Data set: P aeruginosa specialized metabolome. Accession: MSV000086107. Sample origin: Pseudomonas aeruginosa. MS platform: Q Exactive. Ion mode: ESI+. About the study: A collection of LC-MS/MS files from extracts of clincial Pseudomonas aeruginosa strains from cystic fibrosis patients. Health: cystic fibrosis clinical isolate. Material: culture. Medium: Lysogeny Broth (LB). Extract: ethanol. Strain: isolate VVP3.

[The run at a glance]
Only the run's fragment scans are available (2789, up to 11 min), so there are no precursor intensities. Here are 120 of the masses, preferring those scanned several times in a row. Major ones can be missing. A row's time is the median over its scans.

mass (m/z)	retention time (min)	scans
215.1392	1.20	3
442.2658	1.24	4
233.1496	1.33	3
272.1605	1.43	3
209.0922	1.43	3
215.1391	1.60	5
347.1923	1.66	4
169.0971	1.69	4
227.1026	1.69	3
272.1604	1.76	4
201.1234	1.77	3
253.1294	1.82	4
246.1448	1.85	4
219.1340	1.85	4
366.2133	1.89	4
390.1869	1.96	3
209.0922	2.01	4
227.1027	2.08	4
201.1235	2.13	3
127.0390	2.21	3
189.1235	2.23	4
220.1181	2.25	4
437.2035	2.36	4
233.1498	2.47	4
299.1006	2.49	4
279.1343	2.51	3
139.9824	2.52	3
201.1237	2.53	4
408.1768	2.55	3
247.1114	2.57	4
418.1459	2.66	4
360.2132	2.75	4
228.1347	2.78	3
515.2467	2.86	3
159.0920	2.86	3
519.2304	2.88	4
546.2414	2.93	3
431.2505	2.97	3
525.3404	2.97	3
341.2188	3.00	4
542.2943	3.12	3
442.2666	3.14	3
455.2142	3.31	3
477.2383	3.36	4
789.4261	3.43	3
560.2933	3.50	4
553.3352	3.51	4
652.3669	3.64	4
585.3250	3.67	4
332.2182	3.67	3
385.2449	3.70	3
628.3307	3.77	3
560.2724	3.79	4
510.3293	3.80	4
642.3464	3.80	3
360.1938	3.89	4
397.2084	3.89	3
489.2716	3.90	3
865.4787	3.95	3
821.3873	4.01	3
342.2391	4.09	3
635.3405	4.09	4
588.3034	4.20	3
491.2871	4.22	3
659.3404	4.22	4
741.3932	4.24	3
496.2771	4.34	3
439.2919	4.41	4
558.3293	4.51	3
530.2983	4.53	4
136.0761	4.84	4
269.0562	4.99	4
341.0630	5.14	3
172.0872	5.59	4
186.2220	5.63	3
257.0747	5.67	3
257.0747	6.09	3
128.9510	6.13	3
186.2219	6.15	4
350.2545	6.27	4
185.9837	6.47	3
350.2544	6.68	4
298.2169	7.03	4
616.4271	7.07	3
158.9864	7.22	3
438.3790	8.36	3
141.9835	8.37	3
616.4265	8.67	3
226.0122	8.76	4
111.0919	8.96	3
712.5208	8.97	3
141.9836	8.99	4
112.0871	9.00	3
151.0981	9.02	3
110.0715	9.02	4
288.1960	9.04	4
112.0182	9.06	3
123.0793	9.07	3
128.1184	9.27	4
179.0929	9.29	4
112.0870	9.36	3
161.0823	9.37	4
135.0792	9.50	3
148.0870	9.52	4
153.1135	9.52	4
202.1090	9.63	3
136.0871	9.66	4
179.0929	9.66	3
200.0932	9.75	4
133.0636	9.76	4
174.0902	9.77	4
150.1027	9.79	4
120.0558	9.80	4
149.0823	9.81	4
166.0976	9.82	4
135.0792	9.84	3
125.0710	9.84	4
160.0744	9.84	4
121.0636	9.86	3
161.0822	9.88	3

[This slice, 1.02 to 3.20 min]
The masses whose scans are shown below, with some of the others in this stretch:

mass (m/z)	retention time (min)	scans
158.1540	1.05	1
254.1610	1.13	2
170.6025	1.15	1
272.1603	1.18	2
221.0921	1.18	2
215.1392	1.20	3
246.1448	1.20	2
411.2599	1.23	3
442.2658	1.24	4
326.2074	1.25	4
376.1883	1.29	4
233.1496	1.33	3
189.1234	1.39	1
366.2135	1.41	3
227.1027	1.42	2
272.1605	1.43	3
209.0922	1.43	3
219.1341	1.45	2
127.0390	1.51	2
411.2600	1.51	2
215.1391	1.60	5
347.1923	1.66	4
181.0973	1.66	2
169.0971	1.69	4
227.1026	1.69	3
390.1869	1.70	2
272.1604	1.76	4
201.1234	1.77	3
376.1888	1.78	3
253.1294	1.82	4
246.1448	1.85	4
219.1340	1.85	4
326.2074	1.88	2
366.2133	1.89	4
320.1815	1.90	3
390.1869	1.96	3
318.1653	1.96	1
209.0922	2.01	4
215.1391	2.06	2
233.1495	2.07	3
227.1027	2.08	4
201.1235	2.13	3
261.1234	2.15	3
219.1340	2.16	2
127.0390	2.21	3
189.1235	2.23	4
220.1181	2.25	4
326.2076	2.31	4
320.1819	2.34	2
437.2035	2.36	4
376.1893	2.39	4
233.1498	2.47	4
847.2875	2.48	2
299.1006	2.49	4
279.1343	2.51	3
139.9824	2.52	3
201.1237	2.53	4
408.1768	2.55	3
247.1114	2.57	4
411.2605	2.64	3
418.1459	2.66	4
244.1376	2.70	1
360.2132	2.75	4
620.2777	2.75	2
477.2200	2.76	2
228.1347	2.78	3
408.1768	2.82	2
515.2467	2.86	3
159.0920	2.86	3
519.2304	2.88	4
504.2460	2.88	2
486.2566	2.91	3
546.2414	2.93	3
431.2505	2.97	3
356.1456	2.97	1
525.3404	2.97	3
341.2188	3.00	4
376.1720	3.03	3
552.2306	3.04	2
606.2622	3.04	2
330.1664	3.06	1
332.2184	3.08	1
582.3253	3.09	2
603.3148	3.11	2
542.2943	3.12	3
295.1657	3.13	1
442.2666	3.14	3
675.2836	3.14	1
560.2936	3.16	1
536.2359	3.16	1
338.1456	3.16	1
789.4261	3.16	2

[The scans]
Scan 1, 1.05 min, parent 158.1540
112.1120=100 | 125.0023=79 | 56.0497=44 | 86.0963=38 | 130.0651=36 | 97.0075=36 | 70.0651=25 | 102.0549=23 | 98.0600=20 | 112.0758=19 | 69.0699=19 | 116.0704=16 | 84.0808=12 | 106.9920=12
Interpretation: Best ion formula, uncertain: C9H20NO+. This scan alone may not settle the call.

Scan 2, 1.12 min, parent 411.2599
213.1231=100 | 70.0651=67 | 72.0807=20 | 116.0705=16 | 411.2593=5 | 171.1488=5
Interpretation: [M+H]+ of C20H34N4O5; probably CC(C)C(N)C(=O)NC(C(=O)N1CCCC1C(=O)N1CCCC1C(=O)O)C(C)C or a near isomer. (p = 0.76). Likely class: Polypeptides.
Assigned peaks: 70.0651 = C4H8N+; 72.0807 = C4H10N+; 116.0705 = C5H10NO2+; 171.1488 = C9H19N2O+; 213.1231 = C10H17N2O3+; 411.2593 = precursor

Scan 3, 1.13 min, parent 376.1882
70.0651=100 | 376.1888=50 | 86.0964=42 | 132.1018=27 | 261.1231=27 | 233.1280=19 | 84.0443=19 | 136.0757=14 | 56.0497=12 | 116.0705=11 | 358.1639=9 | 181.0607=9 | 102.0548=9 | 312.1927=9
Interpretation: [M+H]+ of C19H25N3O5; a weak lead is Pro-Tyr-Pro, O=C(NC(Cc1ccc(O)cc1)C(=O)N1CCCC1C(=O)O)C1CCCN1 or something close to it. (p = 0.51).
Assigned peaks: 56.0497 = C3H6N+; 70.0651 = C4H8N+; 84.0443 = C4H6NO+; 86.0964 = C5H12N+; 102.0548 = C4H8NO2+; 116.0705 = C5H10NO2+; 132.1018 = C6H14NO2+; 136.0757 = C8H10NO+; 181.0607 = C8H9N2O3+; 233.1280 = C13H17N2O2+; 261.1231 = C14H17N2O3+; 376.1888 = precursor
Chance of each structure for C19H25N3O5 [M+H]+: 12% Pro-Tyr-Pro, O=C(NC(Cc1ccc(O)cc1)C(=O)N1CCCC1C(=O)O)C1CCCN1; 88% other

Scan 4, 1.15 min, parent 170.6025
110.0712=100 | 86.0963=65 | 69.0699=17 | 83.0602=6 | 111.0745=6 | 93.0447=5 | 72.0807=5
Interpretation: No formula scored well. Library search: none.

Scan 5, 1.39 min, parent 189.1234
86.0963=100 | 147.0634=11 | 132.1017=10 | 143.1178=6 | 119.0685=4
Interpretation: [M+H]+ of C8H16N2O3; a weak lead is Gly-Ile, CCC(C)C(NC(=O)CN)C(=O)O or something close to it. (p = 0.57). Likely class: Carboxylic acids and derivatives.
Assigned peaks: 86.0963 = C5H12N+; 132.1017 = C6H14NO2+ loss of C2H3NO; 143.1178 = C7H15N2O+ loss of CH2O2

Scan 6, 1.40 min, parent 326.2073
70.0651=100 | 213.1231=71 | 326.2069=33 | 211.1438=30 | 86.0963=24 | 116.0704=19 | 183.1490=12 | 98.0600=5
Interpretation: [M+H]+ of C16H27N3O4; a weak lead is Ile-Pro-Pro, CCC(C)C(N)C(=O)N1CCCC1C(=O)N1CCCC1C(=O)O or something close to it. (p = 0.57). Likely class: Polypeptides.
Assigned peaks: 70.0651 = C4H8N+; 86.0963 = C5H12N+; 98.0600 = C5H8NO+; 116.0704 = C5H10NO2+; 183.1490 = C10H19N2O+; 211.1438 = C11H19N2O2+; 213.1231 = C10H17N2O3+; 326.2069 = precursor

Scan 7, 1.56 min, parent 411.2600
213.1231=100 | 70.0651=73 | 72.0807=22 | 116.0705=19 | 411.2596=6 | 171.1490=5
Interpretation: [M+H]+ of C20H34N4O5; probably CC(C)C(N)C(=O)NC(C(=O)N1CCCC1C(=O)N1CCCC1C(=O)O)C(C)C or a near isomer. (p = 0.75). Likely class: Polypeptides.
Assigned peaks: 70.0651 = C4H8N+; 72.0807 = C4H10N+; 116.0705 = C5H10NO2+; 171.1490 = C9H19N2O+; 213.1231 = C10H17N2O3+; 411.2596 = precursor

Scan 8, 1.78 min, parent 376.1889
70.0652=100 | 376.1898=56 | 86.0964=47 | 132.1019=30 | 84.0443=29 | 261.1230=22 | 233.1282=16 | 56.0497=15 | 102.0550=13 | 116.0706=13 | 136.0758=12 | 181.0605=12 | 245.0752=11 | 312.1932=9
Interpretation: Small ions: 136.0758 C8H10NO+, 132.1019 C6H14NO2+, 116.0706 C5H10NO2+, 102.0550 C4H8NO2+, 86.0964 C5H12N+, 84.0443 C4H6NO+, 70.0652 C4H8N+, 56.0497 C3H6N+. No formula scored well. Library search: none.

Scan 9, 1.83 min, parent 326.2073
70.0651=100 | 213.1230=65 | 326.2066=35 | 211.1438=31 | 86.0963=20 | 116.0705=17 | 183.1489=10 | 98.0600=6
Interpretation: [M+H]+ of C16H27N3O4; a weak lead is Ile-Pro-Pro, CCC(C)C(N)C(=O)N1CCCC1C(=O)N1CCCC1C(=O)O or something close to it. (p = 0.57). Likely class: Polypeptides.
Assigned peaks: 70.0651 = C4H8N+; 86.0963 = C5H12N+; 98.0600 = C5H8NO+; 116.0705 = C5H10NO2+; 183.1489 = C10H19N2O+; 211.1438 = C11H19N2O2+; 213.1230 = C10H17N2O3+; 326.2066 = precursor

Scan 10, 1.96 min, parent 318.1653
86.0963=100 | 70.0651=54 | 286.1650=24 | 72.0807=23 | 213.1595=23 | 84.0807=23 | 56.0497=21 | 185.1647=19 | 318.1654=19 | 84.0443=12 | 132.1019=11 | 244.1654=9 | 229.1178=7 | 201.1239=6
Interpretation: C13H24N3O6+; most likely C13H23N3O6 as [M+H]+. No structure assigned. This scan alone may not settle the call. (p = 0.83).
Assigned peaks: 56.0497 = C3H6N+; 70.0651 = C4H8N+; 72.0807 = C4H10N+; 84.0443 = C4H6NO+; 84.0807 = C5H10N+; 86.0963 = C5H12N+; 132.1019 = C6H14NO2+; 185.1647 = C10H21N2O+; 201.1239 = C9H17N2O3+; 213.1595 = C11H21N2O2+; 229.1178 = C10H17N2O4+ loss of C3H7NO2; 244.1654 = C11H22N3O3+ loss of C2H2O3; 318.1654 = precursor

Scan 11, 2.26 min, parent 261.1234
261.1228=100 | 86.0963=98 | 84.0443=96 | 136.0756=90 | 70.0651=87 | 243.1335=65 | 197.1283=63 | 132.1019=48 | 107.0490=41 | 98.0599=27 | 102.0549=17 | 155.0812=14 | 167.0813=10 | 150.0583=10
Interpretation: [M+H]+ of C14H16N2O3; probably cyclo(tyrosyl-prolyl), O=C1NC(Cc2ccc(O)cc2)C(=O)N2CCCC12 or a near isomer. (p = 0.90). Likely class: Carboxylic acids and derivatives.
Assigned peaks: 70.0651 = C4H8N+; 84.0443 = C4H6NO+; 86.0963 = C5H12N+; 98.0599 = C5H8NO+; 102.0549 = C4H8NO2+; 107.0490 = C7H7O+; 136.0756 = C8H10NO+; 155.0812 = C7H11N2O2+; 167.0813 = C8H11N2O2+ loss of C6H6O; 261.1228 = precursor

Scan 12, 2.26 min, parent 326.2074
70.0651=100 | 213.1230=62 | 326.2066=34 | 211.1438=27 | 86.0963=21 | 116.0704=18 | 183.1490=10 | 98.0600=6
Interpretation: [M+H]+ of C16H27N3O4; a weak lead is Ile-Pro-Pro, CCC(C)C(N)C(=O)N1CCCC1C(=O)N1CCCC1C(=O)O or something close to it. (p = 0.57). Likely class: Polypeptides.
Assigned peaks: 70.0651 = C4H8N+; 86.0963 = C5H12N+; 98.0600 = C5H8NO+; 116.0704 = C5H10NO2+; 183.1490 = C10H19N2O+; 211.1438 = C11H19N2O2+; 213.1230 = C10H17N2O3+; 326.2066 = precursor

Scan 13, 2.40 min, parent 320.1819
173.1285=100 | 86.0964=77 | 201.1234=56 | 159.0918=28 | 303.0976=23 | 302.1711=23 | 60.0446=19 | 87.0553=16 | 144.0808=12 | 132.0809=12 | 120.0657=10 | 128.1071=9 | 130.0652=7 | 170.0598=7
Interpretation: C13H26N3O6+; most likely C13H25N3O6 as [M+H]+. No structure assigned. (p = 0.96). Likely class: Polypeptides.
Assigned peaks: 60.0446 = C2H6NO+; 86.0964 = C5H12N+; 87.0553 = C3H7N2O+; 120.0657 = C4H10NO3+; 128.1071 = C7H14NO+; 130.0652 = C9H8N+; 132.0809 = C9H10N+; 144.0808 = C10H10N+; 159.0918 = C10H11N2+; 170.0598 = C11H8NO+; 173.1285 = C8H17N2O2+; 201.1234 = C9H17N2O3+; 302.1711 = C13H24N3O5+ loss of H2O

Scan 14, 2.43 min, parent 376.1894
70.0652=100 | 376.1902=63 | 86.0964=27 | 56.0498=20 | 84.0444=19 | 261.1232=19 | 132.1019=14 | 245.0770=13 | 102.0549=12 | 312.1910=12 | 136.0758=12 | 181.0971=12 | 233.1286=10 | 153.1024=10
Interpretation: Small ions: 153.1024 C8H13N2O+, 136.0758 C8H10NO+, 132.1019 C6H14NO2+, 102.0549 C4H8NO2+, 86.0964 C5H12N+, 84.0444 C4H6NO+, 70.0652 C4H8N+, 56.0498 C3H6N+. No formula scored well. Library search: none.

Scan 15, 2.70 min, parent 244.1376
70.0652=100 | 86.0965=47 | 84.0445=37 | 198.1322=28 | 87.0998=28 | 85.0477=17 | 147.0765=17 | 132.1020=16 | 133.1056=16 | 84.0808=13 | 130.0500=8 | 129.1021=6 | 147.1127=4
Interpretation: C11H19N2O4+; most likely C11H18N2O4 as [M+H]+. No structure assigned. The selected precursor is its M+1 isotope peak. (p = 0.74)

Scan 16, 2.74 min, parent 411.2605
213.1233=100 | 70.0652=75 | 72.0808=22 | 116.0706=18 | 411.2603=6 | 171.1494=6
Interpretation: [M+H]+ of C20H34N4O5; probably CC(C)C(N)C(=O)NC(C(=O)N1CCCC1C(=O)N1CCCC1C(=O)O)C(C)C or a near isomer. (p = 0.75). Likely class: Polypeptides.
Assigned peaks: 70.0652 = C4H8N+; 72.0808 = C4H10N+; 116.0706 = C5H10NO2+; 171.1494 = C9H19N2O+; 213.1233 = C10H17N2O3+; 411.2603 = precursor

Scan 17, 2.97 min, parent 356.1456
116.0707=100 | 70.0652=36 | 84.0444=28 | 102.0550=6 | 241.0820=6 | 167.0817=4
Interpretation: C15H22N3O7+; most likely C15H21N3O7 as [M+H]+. No structure assigned. (p = 0.73).
Assigned peaks: 70.0652 = C4H8N+; 84.0444 = C4H6NO+; 102.0550 = C4H8NO2+; 116.0707 = C5H10NO2+; 167.0817 = C8H11N2O2+; 241.0820 = C10H13N2O5+
Chance of each structure: 18% Glu-Glu-Pro, NC(CCC(=O)O)C(=O)NC(CCC(=O)O)C(=O)N1CCCC1C(=O)O as [M+H-H2O]+; 13% O=C(O)CCC(NC(=O)C1CCC(=O)N1)C(=O)N1CCCC1C(=O)O as [M+H]+ (in silico); 69% other

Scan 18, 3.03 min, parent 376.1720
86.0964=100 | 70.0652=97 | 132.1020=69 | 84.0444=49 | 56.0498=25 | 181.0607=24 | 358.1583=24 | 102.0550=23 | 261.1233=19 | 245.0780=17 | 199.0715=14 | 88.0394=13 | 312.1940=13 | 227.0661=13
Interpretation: Ion formula C15H26N3O8+; adduct and structure open. (p = 1.00). Likely class: Polypeptides.
Assigned peaks: 56.0498 = C3H6N+; 70.0652 = C4H8N+; 84.0444 = C4H6NO+; 86.0964 = C5H12N+; 88.0394 = C3H6NO2+; 102.0550 = C4H8NO2+; 132.1020 = C6H14NO2+; 181.0607 = C8H9N2O3+; 199.0715 = C8H11N2O4+; 227.0661 = C9H11N2O5+; 261.1233 = C14H17N2O3+

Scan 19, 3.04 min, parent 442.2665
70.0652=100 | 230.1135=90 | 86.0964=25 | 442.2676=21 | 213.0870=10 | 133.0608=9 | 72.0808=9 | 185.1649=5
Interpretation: C20H36N5O6+; most likely C20H35N5O6 as [M+H]+. No structure assigned. (p = 1.00).
Assigned peaks: 70.0652 = C4H8N+; 72.0808 = C4H10N+; 86.0964 = C5H12N+; 133.0608 = C4H9N2O3+; 185.1649 = C10H21N2O+; 213.0870 = C9H13N2O4+; 230.1135 = C9H16N3O4+; 442.2676 = precursor
Chance of each structure for C20H35N5O6 [M+H]+: 7% CC(C)CC(N)C(=O)NC(C(=O)N1CCCC1C(=O)NC(CC(N)=O)C(=O)O)C(C)C (in silico); 4% CCC(C)C(N)C(=O)NC(C(=O)N1CCCC1C(=O)NC(CC(N)=O)C(=O)O)C(C)C (in silico); 89% other

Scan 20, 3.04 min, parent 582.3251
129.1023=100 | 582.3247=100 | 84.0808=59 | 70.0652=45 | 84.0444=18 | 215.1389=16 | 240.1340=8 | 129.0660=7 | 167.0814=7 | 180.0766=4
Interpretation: Ion formula C26H44N7O8+; adduct and structure open. (p = 0.93). Likely class: Polypeptides.
Assigned peaks: 70.0652 = C4H8N+; 84.0444 = C4H6NO+; 84.0808 = C5H10N+; 129.0660 = C5H9N2O2+; 129.1023 = C6H13N2O+; 167.0814 = C8H11N2O2+; 180.0766 = C8H10N3O2+; 215.1389 = C10H19N2O3+; 240.1340 = C11H18N3O3+; 582.3247 = precursor

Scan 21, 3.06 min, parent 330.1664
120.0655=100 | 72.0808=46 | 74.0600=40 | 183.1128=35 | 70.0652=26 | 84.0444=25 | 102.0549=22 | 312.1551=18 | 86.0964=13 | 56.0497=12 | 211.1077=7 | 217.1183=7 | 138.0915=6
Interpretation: Ion formula C14H24N3O6+; adduct and structure open. (p = 1.00).
Assigned peaks: 56.0497 = C3H6N+; 70.0652 = C4H8N+; 72.0808 = C4H10N+; 74.0600 = C3H8NO+; 84.0444 = C4H6NO+; 86.0964 = C5H12N+; 102.0549 = C4H8NO2+; 120.0655 = C4H10NO3+; 138.0915 = C8H12NO+; 183.1128 = C9H15N2O2+; 211.1077 = C10H15N2O3+; 217.1183 = C9H17N2O4+; 312.1551 = C14H22N3O5+ loss of H2O

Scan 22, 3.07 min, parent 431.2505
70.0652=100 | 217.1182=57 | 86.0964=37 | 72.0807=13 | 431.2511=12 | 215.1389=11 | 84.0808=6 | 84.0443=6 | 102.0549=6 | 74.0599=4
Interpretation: C19H35N4O7+; most likely C19H34N4O7 as [M+H]+. No structure assigned. (p = 0.96). Likely class: Polypeptides.
Assigned peaks: 70.0652 = C4H8N+; 72.0807 = C4H10N+; 74.0599 = C3H8NO+; 84.0443 = C4H6NO+; 84.0808 = C5H10N+; 86.0964 = C5H12N+; 102.0549 = C4H8NO2+; 215.1389 = C10H19N2O3+; 217.1182 = C9H17N2O4+; 431.2511 = precursor
Chance of each structure for C19H34N4O7 [M+H]+: 20% CCC(C)C(N)C(=O)NC(C(=O)N1CCCC1C(=O)NC(C(=O)O)C(C)O)C(C)O (in silico); 80% other

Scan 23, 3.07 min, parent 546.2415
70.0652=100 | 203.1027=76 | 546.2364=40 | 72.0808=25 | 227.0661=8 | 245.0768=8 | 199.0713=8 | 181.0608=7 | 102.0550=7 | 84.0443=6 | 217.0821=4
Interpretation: C22H36N5O11+; most likely C22H35N5O11 as [M+H]+. No structure assigned. (p = 0.99). Likely class: Polypeptides.
Assigned peaks: 70.0652 = C4H8N+; 72.0808 = C4H10N+; 84.0443 = C4H6NO+; 102.0550 = C4H8NO2+; 181.0608 = C8H9N2O3+; 199.0713 = C8H11N2O4+; 203.1027 = C8H15N2O4+; 217.0821 = C8H13N2O5+; 227.0661 = C9H11N2O5+; 245.0768 = C9H13N2O6+; 546.2364 = precursor
Chance of each structure for C22H35N5O11 [M+H]+: 13% CC(C)C(NC(=O)C(CCC(=O)O)NC(=O)C(N)CC(=O)O)C(=O)N1CCCC1C(=O)NC(CO)C(=O)O (in silico); 87% other

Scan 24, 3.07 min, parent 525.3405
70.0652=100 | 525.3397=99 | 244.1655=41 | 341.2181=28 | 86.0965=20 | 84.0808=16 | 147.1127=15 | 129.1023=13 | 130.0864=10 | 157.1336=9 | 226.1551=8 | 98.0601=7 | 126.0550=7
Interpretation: C25H45N6O6+; most likely C25H44N6O6 as [M+H]+. No structure assigned. (p = 1.00). Likely class: Polypeptides.
Assigned peaks: 70.0652 = C4H8N+; 84.0808 = C5H10N+; 86.0965 = C5H12N+; 98.0601 = C5H8NO+; 126.0550 = C6H8NO2+; 129.1023 = C6H13N2O+; 130.0864 = C6H12NO2+; 147.1127 = C6H15N2O2+; 157.1336 = C8H17N2O+; 226.1551 = C11H20N3O2+; 244.1655 = C11H22N3O3+; 341.2181 = C16H29N4O4+; 525.3397 = precursor
Chance of each structure for C25H44N6O6 [M+H]+: 15% CCC(C)C(NC(=O)C(C)N)C(=O)N1CCCC1C(=O)N1CCCC1C(=O)NC(CCCCN)C(=O)O (in silico); 9% CC(C)CC(NC(=O)C(C)N)C(=O)N1CCCC1C(=O)N1CCCC1C(=O)NC(CCCCN)C(=O)O (in silico); 76% other

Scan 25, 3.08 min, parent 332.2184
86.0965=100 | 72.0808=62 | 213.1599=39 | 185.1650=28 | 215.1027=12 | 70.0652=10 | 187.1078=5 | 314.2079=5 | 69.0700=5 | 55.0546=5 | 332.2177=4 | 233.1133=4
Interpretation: C15H30N3O5+; most likely C15H29N3O5 as [M+H]+. No structure assigned. (p = 0.96). Likely class: Polypeptides.
Assigned peaks: 55.0546 = C4H7+; 69.0700 = C5H9+; 70.0652 = C4H8N+; 72.0808 = C4H10N+; 86.0965 = C5H12N+; 185.1650 = C10H21N2O+; 187.1078 = C8H15N2O3+; 213.1599 = C11H21N2O2+; 215.1027 = C9H15N2O4+; 233.1133 = C9H17N2O5+ loss of C6H13N; 314.2079 = C15H28N3O4+ loss of H2O; 332.2177 = precursor
Chance of each structure for C15H29N3O5 [M+H]+: 9% Ile-Ile-Ser, CCC(C)C(N)C(=O)NC(C(=O)NC(CO)C(=O)O)C(C)CC; 8% Ile-Leu-Ser, CCC(C)C(N)C(=O)NC(CC(C)C)C(=O)NC(CO)C(=O)O; 7% Leu-Ile-Ser, CCC(C)C(NC(=O)C(N)CC(C)C)C(=O)NC(CO)C(=O)O; 5% Leu-Leu-Ser, CC(C)CC(N)C(=O)NC(CC(C)C)C(=O)NC(CO)C(=O)O; 71% other

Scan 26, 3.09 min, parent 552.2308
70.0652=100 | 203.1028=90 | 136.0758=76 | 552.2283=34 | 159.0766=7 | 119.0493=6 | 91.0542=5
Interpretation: [M+H]+ of C24H33N5O10; a weak lead is CC(NC(=O)C(N)CC(=O)O)C(=O)NC(Cc1ccc(O)cc1)C(=O)N1CCCC1C(=O)NC(CO)C(=O)O or something close to it. (p = 0.52). Likely class: Polypeptides.
Assigned peaks: 70.0652 = C4H8N+; 91.0542 = C7H7+; 119.0493 = C8H7O+; 136.0758 = C8H10NO+; 159.0766 = C6H11N2O3+; 203.1028 = C8H15N2O4+; 552.2283 = precursor
Chance of each structure for C24H33N5O10 [M+H]+: 24% CC(NC(=O)C(N)CC(=O)O)C(=O)NC(Cc1ccc(O)cc1)C(=O)N1CCCC1C(=O)NC(CO)C(=O)O; 3% NCC(=O)NC(CCC(=O)O)C(=O)NC(Cc1ccc(O)cc1)C(=O)N1CCCC1C(=O)NC(CO)C(=O)O (in silico); 73% other

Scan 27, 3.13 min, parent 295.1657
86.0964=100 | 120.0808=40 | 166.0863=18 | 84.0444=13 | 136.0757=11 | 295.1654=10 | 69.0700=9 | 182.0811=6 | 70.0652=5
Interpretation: C15H23N2O4+; most likely C15H22N2O4 as [M+H]+. No structure assigned. (p = 0.97). Likely class: Carboxylic acids and derivatives.
Assigned peaks: 69.0700 = C5H9+; 70.0652 = C4H8N+; 84.0444 = C4H6NO+; 86.0964 = C5H12N+; 120.0808 = C8H10N+; 136.0757 = C8H10NO+; 166.0863 = C9H12NO2+; 182.0811 = C9H12NO3+; 295.1654 = precursor
Chance of each structure for C15H22N2O4 [M+H]+: 19% H-Leu-Tyr-OH, CC(C)CC(N)C(=O)NC(Cc1ccc(O)cc1)C(=O)O; 6% Ile-Tyr, CCC(C)C(N)C(=O)NC(Cc1ccc(O)cc1)C(=O)O; 75% other

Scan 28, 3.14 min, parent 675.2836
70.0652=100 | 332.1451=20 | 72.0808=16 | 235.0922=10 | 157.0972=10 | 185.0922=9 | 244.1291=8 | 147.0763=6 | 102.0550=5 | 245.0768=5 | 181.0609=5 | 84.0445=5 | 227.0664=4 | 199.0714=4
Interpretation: Ion formula C27H43N6O14+; adduct and structure open. (p = 0.92).
Assigned peaks: 70.0652 = C4H8N+; 72.0808 = C4H10N+; 84.0445 = C4H6NO+; 102.0550 = C4H8NO2+; 147.0763 = C5H11N2O3+; 157.0972 = C7H13N2O2+; 181.0609 = C8H9N2O3+; 185.0922 = C8H13N2O3+; 199.0714 = C8H11N2O4+; 227.0664 = C9H11N2O5+; 235.0922 = C8H15N2O6+; 244.1291 = C10H18N3O4+; 245.0768 = C9H13N2O6+; 332.1451 = C13H22N3O7+

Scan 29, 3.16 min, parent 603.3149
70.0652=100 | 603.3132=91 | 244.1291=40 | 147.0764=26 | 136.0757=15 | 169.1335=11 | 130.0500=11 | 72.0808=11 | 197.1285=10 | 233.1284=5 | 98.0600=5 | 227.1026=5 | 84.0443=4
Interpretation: [M+H]+ of C29H42N6O8; probably CC(C)C(N)C(=O)N1CCCC1C(=O)NC(Cc1ccc(O)cc1)C(=O)N1CCCC1C(=O)NC(CCC(N)=O)C(=O)O or a near isomer. (p = 0.77). Likely class: Polypeptides.
Assigned peaks: 70.0652 = C4H8N+; 72.0808 = C4H10N+; 84.0443 = C4H6NO+; 98.0600 = C5H8NO+; 130.0500 = C5H8NO3+; 136.0757 = C8H10NO+; 147.0764 = C5H11N2O3+; 169.1335 = C9H17N2O+; 197.1285 = C10H17N2O2+; 227.1026 = C10H15N2O4+; 233.1284 = C13H17N2O2+; 244.1291 = C10H18N3O4+; 603.3132 = precursor

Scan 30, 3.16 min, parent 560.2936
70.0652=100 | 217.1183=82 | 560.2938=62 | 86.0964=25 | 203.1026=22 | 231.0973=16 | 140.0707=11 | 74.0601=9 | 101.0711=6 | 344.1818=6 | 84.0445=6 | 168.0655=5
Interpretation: C24H42N5O10+; most likely C24H41N5O10 as [M+H]+. No structure assigned. (p = 1.00). Likely class: Polypeptides.
Assigned peaks: 70.0652 = C4H8N+; 74.0601 = C3H8NO+; 84.0445 = C4H6NO+; 86.0964 = C5H12N+; 101.0711 = C4H9N2O+; 140.0707 = C7H10NO2+; 168.0655 = C8H10NO3+; 203.1026 = C8H15N2O4+; 217.1183 = C9H17N2O4+; 231.0973 = C9H15N2O5+; 344.1818 = C15H26N3O6+; 560.2938 = precursor
Chance of each structure for C24H41N5O10 [M+H]+: 20% CCC(C)C(NC(=O)C(CCC(=O)O)NC(=O)C(N)C(C)O)C(=O)N1CCCC1C(=O)NC(C(=O)O)C(C)O (in silico); 80% other

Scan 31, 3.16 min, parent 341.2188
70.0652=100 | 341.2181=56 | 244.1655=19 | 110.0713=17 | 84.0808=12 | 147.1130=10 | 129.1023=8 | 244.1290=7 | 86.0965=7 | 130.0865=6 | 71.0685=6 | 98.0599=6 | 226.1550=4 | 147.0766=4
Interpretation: C16H29N4O4+; most likely C16H28N4O4 as [M+H]+. No structure assigned. (p = 0.97).
Assigned peaks: 70.0652 = C4H8N+; 84.0808 = C5H10N+; 86.0965 = C5H12N+; 98.0599 = C5H8NO+; 110.0713 = C5H8N3+; 129.1023 = C6H13N2O+; 130.0865 = C6H12NO2+; 147.0766 = C5H11N2O3+; 147.1130 = C6H15N2O2+; 226.1550 = C11H20N3O2+; 244.1290 = C10H18N3O4+ loss of C6H11N; 244.1655 = C11H22N3O3+ loss of C5H7NO; 341.2181 = precursor

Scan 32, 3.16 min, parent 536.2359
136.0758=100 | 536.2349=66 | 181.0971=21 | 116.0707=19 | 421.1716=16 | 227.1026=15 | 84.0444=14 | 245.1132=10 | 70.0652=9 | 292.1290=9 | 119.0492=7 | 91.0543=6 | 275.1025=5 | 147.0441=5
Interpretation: C24H34N5O9+; most likely C24H33N5O9 as [M+H]+. No structure assigned. (p = 0.96).
Assigned peaks: 70.0652 = C4H8N+; 84.0444 = C4H6NO+; 91.0543 = C7H7+; 116.0707 = C5H10NO2+; 119.0492 = C8H7O+; 136.0758 = C8H10NO+; 147.0441 = C9H7O2+; 181.0971 = C9H13N2O2+; 227.1026 = C10H15N2O4+; 245.1132 = C10H17N2O5+; 275.1025 = C14H15N2O4+; 292.1290 = C14H18N3O4+; 421.1716 = C19H25N4O7+; 536.2349 = precursor
Chance of each structure for C24H33N5O9 [M+H]+: 23% NC(=O)CCC(NC(=O)C(N)Cc1ccc(O)cc1)C(=O)NC(CCC(=O)O)C(=O)N1CCCC1C(=O)O (in silico); 77% other

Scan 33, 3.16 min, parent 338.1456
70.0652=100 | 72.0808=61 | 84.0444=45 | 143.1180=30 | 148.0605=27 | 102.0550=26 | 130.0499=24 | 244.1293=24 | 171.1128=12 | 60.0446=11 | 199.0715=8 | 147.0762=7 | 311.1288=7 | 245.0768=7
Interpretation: Candidate ion formulas, none certain: C14H20N5O5+ 0.64. The first would be C14H19N5O5 as [M+H]+. If C14H20N5O5+: assigned product ions: 244.1293 C10H18N3O4+, 199.0715 C8H11N2O4+, 171.1128 C8H15N2O2+, 148.0605 C5H10NO4+, 147.0762 C5H11N2O3+, 143.1180 C7H15N2O+, 130.0499 C5H8NO3+, 102.0550 C4H8NO2+, 84.0444 C4H6NO+, 72.0808 C4H10N+, 70.0652 C4H8N+, 60.0446 C2H6NO+. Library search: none.

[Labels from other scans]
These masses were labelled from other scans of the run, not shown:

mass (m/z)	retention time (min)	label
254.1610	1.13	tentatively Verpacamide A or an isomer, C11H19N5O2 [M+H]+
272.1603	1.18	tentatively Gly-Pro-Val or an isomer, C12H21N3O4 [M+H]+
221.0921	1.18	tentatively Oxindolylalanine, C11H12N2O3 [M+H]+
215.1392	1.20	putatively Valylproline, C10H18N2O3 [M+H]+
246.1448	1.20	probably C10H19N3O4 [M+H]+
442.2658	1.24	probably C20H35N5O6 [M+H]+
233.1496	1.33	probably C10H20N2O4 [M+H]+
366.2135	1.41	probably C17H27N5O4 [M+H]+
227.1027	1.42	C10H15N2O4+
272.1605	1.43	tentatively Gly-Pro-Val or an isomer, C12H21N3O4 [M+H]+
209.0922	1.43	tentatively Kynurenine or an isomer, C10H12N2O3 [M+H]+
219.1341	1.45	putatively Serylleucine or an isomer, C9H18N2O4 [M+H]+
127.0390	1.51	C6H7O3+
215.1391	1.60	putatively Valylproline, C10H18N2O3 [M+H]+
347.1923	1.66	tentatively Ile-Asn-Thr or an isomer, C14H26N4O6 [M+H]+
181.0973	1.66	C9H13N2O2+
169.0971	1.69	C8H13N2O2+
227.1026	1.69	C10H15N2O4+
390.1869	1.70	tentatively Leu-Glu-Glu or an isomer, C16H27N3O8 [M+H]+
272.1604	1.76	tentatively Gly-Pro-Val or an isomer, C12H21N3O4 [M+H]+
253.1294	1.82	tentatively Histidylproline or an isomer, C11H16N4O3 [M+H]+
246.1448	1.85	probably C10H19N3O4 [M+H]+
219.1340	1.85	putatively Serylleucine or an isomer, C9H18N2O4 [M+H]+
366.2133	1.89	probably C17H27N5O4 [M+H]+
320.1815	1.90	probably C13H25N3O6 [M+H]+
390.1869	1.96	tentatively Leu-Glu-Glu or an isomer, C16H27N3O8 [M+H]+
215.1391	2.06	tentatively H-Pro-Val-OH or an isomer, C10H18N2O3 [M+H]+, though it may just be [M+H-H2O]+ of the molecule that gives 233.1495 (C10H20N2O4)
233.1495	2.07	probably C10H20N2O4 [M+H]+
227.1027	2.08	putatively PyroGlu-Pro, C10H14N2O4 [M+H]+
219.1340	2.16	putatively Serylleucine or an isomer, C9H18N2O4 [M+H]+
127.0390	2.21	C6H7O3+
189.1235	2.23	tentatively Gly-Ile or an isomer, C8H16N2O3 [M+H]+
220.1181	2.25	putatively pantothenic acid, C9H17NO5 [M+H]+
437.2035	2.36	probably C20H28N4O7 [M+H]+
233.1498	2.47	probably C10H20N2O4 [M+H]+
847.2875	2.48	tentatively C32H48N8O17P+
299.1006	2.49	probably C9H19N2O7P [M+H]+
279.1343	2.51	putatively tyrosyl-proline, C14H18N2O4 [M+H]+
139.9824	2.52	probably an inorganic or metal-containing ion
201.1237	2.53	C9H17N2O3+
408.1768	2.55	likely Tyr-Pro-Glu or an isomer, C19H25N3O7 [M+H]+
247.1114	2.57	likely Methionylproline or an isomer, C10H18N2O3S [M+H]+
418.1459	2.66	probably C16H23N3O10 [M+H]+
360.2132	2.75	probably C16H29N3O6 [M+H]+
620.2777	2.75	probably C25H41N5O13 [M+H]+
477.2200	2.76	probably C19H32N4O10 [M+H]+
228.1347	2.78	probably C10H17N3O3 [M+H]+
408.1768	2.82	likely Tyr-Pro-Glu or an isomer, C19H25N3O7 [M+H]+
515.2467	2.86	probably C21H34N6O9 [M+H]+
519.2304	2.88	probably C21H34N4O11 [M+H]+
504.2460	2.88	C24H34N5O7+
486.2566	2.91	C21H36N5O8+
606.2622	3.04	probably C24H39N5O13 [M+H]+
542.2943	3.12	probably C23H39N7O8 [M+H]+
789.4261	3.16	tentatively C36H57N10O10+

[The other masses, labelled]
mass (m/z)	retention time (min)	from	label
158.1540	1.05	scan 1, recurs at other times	tentatively C9H20NO+ (perhaps background, or a peak's tail)
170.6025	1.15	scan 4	not assigned
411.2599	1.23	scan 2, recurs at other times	likely CC(C)C(N)C(=O)NC(C(=O)N1CCCC1C(=O)N1CCCC1C(=O)O)C(C)C or an isomer, C20H34N4O5 [M+H]+ (perhaps background, or a peak's tail)
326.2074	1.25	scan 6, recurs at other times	tentatively Ile-Pro-Pro or an isomer, C16H27N3O4 [M+H]+ (perhaps background, or a peak's tail)
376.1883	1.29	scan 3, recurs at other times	tentatively Pro-Tyr-Pro or an isomer, C19H25N3O5 [M+H]+ (perhaps background, or a peak's tail)
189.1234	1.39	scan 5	tentatively Gly-Ile or an isomer, C8H16N2O3 [M+H]+
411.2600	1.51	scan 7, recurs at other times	likely CC(C)C(N)C(=O)NC(C(=O)N1CCCC1C(=O)N1CCCC1C(=O)O)C(C)C or an isomer, C20H34N4O5 [M+H]+ (perhaps background, or a peak's tail)
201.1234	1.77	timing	probably [M+H-H2O]+ of the molecule that gives 219.1340 (putatively Serylleucine or an isomer)
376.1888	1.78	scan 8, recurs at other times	not assigned (perhaps background, or a peak's tail)
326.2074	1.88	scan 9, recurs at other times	tentatively Ile-Pro-Pro or an isomer, C16H27N3O4 [M+H]+ (perhaps background, or a peak's tail)
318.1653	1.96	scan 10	probably C13H23N3O6 [M+H]+
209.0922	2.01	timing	probably [M+H-H2O]+ of the molecule that gives 227.1027 (putatively PyroGlu-Pro)
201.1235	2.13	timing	probably [M+H-H2O]+ of the molecule that gives 219.1340 (putatively Serylleucine or an isomer)
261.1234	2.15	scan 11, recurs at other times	likely cyclo(tyrosyl-prolyl) or an isomer, C14H16N2O3 [M+H]+ (perhaps background, or a peak's tail)
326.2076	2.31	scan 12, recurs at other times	tentatively Ile-Pro-Pro or an isomer, C16H27N3O4 [M+H]+ (perhaps background, or a peak's tail)
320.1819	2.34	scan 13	probably C13H25N3O6 [M+H]+
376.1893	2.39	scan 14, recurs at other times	not assigned (perhaps background, or a peak's tail)
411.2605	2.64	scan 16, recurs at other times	likely CC(C)C(N)C(=O)NC(C(=O)N1CCCC1C(=O)N1CCCC1C(=O)O)C(C)C or an isomer, C20H34N4O5 [M+H]+ (perhaps background, or a peak's tail)
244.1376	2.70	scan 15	perhaps an isotope peak of C11H19N2O4+
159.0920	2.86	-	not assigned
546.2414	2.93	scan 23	probably C22H35N5O11 [M+H]+
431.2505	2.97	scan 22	probably C19H34N4O7 [M+H]+
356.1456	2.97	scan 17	probably C15H21N3O7 [M+H]+
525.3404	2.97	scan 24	probably C25H44N6O6 [M+H]+
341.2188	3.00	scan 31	probably C16H28N4O4 [M+H]+
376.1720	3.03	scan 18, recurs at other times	C15H26N3O8+ (perhaps background, or a peak's tail)
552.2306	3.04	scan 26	tentatively CC(NC(=O)C(N)CC(=O)O)C(=O)NC(Cc1ccc(O)cc1)C(=O)N1CCCC1C(=O)NC(CO)C(=O)O or an isomer, C24H33N5O10 [M+H]+
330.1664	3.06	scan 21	C14H24N3O6+
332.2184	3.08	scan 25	probably C15H29N3O5 [M+H]+
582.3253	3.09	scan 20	C26H44N7O8+
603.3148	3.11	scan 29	likely CC(C)C(N)C(=O)N1CCCC1C(=O)NC(Cc1ccc(O)cc1)C(=O)N1CCCC1C(=O)NC(CCC(N)=O)C(=O)O or an isomer, C29H42N6O8 [M+H]+
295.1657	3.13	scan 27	probably C15H22N2O4 [M+H]+
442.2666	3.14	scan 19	probably C20H35N5O6 [M+H]+
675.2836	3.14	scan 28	C27H43N6O14+
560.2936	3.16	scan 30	probably C24H41N5O10 [M+H]+
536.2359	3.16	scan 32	probably C24H33N5O9 [M+H]+
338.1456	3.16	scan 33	not assigned

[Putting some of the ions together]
- At 1.85 min, 2 masses probably come from one molecule, putatively Serylleucine or an isomer (C9H18N2O4): 219.1340 [M+H]+ and 201.1234 [M+H-H2O]+.
- At 2.08 min, 2 masses probably come from one molecule, putatively PyroGlu-Pro (C10H14N2O4): 227.1027 [M+H]+ and 209.0922 [M+H-H2O]+.
- At 2.16 min, 2 masses probably come from one molecule, putatively Serylleucine or an isomer (C9H18N2O4): 219.1340 [M+H]+ and 201.1235 [M+H-H2O]+.